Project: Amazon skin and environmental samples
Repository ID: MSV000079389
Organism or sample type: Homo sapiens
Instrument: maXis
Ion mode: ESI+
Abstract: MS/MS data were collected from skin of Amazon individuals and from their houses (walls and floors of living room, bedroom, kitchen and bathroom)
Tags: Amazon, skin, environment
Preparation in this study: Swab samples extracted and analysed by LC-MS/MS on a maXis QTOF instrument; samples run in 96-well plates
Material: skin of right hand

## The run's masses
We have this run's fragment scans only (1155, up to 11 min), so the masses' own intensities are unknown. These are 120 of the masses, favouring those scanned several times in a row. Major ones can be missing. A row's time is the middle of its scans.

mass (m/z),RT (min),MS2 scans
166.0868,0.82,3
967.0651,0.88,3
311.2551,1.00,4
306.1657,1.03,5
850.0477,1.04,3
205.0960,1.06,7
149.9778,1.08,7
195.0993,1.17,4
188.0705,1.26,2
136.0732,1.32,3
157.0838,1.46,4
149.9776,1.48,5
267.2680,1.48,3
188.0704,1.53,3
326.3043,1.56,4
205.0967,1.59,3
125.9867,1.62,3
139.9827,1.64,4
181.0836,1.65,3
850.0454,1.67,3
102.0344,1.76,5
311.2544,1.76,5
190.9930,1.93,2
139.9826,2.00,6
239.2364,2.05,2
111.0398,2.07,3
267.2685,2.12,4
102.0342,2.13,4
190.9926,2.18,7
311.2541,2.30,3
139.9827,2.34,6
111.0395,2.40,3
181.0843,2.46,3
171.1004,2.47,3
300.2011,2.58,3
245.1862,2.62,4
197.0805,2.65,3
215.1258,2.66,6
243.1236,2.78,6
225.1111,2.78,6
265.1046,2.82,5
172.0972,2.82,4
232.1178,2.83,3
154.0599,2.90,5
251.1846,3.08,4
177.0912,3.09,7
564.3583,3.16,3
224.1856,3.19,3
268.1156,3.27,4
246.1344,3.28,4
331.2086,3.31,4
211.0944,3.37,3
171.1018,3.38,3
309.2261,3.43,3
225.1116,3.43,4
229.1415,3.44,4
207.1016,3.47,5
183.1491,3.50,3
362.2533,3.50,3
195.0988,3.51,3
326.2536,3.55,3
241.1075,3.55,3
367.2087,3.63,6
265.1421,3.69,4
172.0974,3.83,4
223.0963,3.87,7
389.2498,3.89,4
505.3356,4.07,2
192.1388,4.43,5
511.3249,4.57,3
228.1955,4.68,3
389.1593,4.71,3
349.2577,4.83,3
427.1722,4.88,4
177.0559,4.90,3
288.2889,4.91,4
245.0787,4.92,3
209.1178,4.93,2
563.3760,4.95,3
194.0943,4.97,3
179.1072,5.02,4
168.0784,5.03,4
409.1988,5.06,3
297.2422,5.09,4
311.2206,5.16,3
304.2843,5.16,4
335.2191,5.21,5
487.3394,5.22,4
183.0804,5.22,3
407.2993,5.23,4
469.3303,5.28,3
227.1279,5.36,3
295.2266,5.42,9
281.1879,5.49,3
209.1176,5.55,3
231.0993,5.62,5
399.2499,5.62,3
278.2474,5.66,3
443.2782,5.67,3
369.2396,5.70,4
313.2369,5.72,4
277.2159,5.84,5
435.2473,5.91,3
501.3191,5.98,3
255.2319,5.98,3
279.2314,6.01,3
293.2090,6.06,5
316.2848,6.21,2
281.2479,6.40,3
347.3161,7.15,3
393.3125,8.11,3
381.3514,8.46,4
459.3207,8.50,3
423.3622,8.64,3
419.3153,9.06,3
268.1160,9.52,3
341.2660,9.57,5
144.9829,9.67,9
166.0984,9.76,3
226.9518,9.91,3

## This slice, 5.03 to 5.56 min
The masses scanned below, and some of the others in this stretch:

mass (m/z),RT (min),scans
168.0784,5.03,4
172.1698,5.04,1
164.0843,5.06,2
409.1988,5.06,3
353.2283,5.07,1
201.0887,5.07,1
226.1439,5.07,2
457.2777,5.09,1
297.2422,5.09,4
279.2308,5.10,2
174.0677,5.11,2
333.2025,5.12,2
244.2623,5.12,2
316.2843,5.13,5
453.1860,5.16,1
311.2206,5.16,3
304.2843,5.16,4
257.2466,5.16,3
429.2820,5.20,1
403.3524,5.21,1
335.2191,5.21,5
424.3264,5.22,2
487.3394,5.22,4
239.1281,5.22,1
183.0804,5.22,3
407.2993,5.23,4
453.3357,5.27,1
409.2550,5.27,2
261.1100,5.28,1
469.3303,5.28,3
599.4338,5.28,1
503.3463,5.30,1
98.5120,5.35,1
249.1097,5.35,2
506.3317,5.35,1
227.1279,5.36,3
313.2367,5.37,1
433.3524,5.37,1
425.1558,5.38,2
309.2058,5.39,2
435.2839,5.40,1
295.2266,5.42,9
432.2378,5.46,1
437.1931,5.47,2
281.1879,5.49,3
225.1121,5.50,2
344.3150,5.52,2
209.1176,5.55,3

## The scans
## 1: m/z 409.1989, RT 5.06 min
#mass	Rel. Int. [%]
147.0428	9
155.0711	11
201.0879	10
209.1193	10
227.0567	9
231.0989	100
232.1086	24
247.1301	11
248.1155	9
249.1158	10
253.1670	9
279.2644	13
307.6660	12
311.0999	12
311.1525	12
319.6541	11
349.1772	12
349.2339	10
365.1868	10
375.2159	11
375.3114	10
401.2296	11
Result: Mass differences fit C2H4O2 to 349.1772. Fragments with one fitting formula: 155.0711 C8H11O3+.

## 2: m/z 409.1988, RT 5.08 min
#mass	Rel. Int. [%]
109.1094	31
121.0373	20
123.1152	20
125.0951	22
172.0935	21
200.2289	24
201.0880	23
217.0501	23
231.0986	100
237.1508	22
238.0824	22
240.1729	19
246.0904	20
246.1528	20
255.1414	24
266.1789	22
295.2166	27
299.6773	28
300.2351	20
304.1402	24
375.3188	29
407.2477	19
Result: Best ion formula, uncertain: C23H30NaO5+. Some main peaks are unassigned, so the spectrum may be mixed.

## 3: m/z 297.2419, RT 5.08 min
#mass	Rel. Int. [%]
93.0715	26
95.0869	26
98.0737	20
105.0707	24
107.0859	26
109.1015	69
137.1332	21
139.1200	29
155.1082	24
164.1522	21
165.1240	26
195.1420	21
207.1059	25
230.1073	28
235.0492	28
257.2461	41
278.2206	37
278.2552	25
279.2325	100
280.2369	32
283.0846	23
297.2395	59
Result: Fragments with one fitting formula: 137.1332 C10H17+, 109.1015 C8H13+, 107.0859 C8H11+.

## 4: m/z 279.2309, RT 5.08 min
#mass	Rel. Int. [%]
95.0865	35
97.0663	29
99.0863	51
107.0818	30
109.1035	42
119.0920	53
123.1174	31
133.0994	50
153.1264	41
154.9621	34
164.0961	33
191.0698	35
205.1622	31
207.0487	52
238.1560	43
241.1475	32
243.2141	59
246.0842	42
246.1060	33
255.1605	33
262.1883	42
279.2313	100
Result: Best ion formula, uncertain: C18H31O2+. A better scan would help confirm this. Some main peaks are unassigned, so the spectrum may be mixed.

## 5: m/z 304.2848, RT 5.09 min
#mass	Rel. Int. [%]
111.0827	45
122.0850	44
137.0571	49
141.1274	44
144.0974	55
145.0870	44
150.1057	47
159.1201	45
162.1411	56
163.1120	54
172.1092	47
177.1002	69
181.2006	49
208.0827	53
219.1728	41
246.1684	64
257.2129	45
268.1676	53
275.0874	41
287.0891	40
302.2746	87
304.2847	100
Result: Best ion formula, uncertain: C17H38NO3+. A better scan would help confirm this. Some main peaks are unassigned, so the spectrum may be mixed.

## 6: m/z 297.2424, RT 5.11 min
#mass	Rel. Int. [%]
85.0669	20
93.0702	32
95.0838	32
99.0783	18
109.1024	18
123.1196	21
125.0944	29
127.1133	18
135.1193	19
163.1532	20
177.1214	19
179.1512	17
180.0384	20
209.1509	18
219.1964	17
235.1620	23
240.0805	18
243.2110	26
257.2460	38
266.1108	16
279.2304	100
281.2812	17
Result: Ion formula C18H33O3+; adduct and structure open. Some main peaks are unassigned, so the spectrum may be mixed.

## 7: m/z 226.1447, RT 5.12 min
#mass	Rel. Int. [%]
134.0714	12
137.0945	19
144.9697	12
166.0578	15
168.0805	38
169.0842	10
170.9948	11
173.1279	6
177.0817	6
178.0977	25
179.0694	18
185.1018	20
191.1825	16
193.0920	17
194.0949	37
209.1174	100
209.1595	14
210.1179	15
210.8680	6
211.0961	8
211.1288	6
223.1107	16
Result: Ion formula C12H20NO3+; adduct and structure open. Some main peaks are unassigned, so the spectrum may be mixed.

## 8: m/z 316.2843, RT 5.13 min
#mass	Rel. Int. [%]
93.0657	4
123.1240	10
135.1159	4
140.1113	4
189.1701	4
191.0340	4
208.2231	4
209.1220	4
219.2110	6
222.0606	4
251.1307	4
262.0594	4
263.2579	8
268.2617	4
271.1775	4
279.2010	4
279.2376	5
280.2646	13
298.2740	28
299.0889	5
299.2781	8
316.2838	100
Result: Best ion formula, uncertain: C18H38NO3+.

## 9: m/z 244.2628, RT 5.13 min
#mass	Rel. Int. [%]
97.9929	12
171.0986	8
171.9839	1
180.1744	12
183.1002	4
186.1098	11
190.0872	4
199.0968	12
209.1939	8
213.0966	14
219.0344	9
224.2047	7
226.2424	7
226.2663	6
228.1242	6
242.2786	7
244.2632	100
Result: Best ion formula, uncertain: C15H34NO+. A better scan would help confirm this.

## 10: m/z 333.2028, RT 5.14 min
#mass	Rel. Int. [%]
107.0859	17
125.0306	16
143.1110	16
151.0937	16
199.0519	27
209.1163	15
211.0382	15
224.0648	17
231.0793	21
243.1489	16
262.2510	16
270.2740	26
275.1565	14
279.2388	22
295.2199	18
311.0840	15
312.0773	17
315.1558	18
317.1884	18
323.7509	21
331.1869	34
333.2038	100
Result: Best ion formula, uncertain: C18H30NaO4+. Another ion of the same compound would help confirm this. Some main peaks are unassigned, so the spectrum may be mixed.

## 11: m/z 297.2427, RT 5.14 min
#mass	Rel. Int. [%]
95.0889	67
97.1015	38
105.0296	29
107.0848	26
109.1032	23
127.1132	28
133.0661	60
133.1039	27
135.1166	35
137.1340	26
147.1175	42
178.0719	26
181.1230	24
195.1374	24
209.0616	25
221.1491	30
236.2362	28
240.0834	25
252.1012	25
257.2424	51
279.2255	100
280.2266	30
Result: Ion formula C18H33O3+; adduct and structure open. Some main peaks are unassigned, so the spectrum may be mixed.

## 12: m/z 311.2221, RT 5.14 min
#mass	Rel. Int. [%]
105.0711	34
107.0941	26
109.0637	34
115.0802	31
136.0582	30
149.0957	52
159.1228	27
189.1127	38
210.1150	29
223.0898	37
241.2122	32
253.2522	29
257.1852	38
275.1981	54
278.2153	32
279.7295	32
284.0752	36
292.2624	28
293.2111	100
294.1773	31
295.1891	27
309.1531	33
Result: C18H31O4+; most likely C18H30O4 as [M+H]+. No structure assigned. Some main peaks are unassigned, so the spectrum may be mixed.

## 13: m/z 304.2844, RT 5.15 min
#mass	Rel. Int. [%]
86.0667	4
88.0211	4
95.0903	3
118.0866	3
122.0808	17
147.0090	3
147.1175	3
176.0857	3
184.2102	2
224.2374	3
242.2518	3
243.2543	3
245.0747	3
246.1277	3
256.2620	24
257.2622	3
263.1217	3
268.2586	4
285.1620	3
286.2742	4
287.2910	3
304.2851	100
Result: Best ion formula, uncertain: C17H38NO3+.
Peaks:
  304.2851 = C17H38NO3+ precursor
  286.2742 = C17H36NO2+ (H2O lost)
  256.2620 = C16H34NO+ (CH4O2 lost)
  224.2374 = C15H30N+
  147.1175 = C11H15+
  122.0808 = C4H12NO3+
  118.0866 = C5H12NO2+

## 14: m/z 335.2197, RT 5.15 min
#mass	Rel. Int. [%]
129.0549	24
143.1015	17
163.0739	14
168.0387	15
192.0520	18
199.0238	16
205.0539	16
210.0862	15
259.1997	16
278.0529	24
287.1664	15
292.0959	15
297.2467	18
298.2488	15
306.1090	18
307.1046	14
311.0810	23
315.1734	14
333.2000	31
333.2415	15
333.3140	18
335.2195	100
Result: Best ion formula, uncertain: C18H32NaO4+. A better scan would help confirm this. Some main peaks are unassigned, so the spectrum may be mixed.

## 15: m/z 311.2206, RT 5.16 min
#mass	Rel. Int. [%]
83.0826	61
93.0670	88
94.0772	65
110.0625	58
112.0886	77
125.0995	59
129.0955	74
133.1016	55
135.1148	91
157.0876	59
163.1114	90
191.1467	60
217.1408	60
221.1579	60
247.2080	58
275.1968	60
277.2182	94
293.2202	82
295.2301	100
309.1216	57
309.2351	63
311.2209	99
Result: Best ion formula, uncertain: C18H31O4+. A better scan would help confirm this. Some main peaks are unassigned, so the spectrum may be mixed.

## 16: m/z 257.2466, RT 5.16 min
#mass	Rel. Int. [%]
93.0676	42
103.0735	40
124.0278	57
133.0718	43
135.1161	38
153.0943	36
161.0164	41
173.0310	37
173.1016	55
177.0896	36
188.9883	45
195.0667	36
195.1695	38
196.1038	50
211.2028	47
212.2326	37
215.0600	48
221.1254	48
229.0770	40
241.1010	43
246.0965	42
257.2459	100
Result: Best ion formula, uncertain: C16H33O2+. A better scan would help confirm this. Some main peaks are unassigned, so the spectrum may be mixed.

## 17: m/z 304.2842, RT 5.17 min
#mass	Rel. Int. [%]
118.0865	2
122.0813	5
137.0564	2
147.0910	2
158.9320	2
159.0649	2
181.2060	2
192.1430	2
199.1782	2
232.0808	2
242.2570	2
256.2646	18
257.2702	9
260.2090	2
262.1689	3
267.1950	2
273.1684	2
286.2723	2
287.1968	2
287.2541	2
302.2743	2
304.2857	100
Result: Best ion formula, uncertain: C17H38NO3+.
Peaks:
  304.2857 = C17H38NO3+ precursor
  286.2723 = C17H36NO2+ (H2O lost)
  256.2646 = C16H34NO+ (CH4O2 lost)
  122.0813 = C4H12NO3+
  118.0865 = C5H12NO2+

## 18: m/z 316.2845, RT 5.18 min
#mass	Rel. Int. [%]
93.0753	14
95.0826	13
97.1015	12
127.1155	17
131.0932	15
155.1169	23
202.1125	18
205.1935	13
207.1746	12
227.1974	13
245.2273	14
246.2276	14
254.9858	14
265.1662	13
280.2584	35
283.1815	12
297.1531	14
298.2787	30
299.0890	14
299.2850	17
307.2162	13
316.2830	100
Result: Best ion formula, uncertain: C18H38NO3+. Some main peaks are unassigned, so the spectrum may be mixed.

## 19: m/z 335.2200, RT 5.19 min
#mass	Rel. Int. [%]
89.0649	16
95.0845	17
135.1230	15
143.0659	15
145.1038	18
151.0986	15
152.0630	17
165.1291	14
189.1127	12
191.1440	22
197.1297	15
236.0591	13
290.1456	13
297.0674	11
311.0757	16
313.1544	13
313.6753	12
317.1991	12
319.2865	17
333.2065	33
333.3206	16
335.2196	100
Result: Best ion formula, uncertain: C18H32NaO4+. A better scan would help confirm this. Some main peaks are unassigned, so the spectrum may be mixed.

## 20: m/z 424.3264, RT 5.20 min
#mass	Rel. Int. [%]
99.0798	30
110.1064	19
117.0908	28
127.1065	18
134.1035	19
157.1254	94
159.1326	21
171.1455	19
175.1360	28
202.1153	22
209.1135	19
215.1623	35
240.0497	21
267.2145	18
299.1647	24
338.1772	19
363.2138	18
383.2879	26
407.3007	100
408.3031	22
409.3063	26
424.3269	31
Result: Best ion formula, uncertain: C21H46NO7+. A better scan would help confirm this. Some main peaks are unassigned, so the spectrum may be mixed.

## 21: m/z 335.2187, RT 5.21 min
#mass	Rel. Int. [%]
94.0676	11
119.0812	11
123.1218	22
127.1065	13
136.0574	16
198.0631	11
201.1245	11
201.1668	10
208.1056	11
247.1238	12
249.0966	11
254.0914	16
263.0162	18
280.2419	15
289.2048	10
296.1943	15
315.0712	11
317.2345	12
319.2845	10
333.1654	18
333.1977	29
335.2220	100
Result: Fragments with one fitting formula: 119.0812 C4H11N2O2+.

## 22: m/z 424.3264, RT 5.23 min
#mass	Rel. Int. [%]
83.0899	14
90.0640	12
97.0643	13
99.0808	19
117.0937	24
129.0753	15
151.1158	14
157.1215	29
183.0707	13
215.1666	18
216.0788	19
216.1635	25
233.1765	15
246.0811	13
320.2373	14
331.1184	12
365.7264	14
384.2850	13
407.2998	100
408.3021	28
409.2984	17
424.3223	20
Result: Best ion formula, uncertain: C21H46NO7+. A better scan would help confirm this.

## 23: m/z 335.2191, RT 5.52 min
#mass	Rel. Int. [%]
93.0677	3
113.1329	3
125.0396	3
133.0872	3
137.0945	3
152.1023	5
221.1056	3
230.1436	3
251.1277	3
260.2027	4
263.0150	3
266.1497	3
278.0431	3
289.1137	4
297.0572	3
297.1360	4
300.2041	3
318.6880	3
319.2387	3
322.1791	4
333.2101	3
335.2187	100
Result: Best ion formula, uncertain: C18H32NaO4+. A better scan would help confirm this.

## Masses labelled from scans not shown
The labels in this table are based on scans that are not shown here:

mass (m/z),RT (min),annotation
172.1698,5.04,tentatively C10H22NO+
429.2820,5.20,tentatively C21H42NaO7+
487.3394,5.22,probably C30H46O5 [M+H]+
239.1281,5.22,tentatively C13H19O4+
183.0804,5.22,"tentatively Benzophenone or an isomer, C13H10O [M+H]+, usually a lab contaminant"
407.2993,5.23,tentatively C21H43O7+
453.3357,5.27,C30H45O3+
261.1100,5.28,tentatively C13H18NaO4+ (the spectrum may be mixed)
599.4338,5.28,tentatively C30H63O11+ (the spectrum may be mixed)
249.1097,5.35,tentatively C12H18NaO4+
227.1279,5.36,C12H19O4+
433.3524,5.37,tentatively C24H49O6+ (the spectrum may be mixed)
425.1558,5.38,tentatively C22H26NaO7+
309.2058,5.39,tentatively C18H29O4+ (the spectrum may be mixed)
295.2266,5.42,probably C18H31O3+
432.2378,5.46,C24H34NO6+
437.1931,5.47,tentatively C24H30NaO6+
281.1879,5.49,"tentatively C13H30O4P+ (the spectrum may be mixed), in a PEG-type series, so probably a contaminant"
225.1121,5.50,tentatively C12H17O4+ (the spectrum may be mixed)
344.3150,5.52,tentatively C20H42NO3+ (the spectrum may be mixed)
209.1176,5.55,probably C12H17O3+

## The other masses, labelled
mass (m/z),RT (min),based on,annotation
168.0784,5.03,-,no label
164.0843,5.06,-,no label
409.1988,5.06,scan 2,tentatively C23H30NaO5+ (the spectrum may be mixed)
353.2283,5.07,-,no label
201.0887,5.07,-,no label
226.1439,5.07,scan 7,probably C12H20NO3+ (the spectrum may be mixed)
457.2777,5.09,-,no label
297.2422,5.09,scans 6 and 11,probably C18H33O3+ (the spectrum may be mixed)
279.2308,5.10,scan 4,tentatively C18H31O2+ (the spectrum may be mixed)
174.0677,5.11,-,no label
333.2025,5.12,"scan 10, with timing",probably [M+Na]+ of the molecule that gives 311.2206 (C18H30O4)
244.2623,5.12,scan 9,tentatively C15H34NO+
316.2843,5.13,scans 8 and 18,tentatively C18H38NO3+
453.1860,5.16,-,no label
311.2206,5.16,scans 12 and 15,probably C18H30O4 [M+H]+ (the spectrum may be mixed)
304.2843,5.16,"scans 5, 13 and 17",tentatively C17H38NO3+ (the spectrum may be mixed)
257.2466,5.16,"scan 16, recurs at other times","tentatively C16H33O2+ (the spectrum may be mixed) (perhaps background, or a peak's tail)"
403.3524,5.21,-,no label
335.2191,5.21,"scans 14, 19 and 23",tentatively C18H32NaO4+ (the spectrum may be mixed)
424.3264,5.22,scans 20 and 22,tentatively C21H46NO7+ (the spectrum may be mixed)
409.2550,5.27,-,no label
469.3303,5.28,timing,probably [M+H-H2O]+ of the molecule that gives 487.3394 (C30H46O5)
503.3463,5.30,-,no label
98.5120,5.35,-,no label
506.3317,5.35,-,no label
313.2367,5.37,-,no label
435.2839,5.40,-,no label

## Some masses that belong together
- At 5.16 min, 2 masses probably come from one molecule, C18H30O4: 311.2206 [M+H]+ and 333.2025 [M+Na]+.
- At 5.22 min, 2 masses probably come from one molecule, C30H46O5: 487.3394 [M+H]+ and 469.3303 [M+H-H2O]+.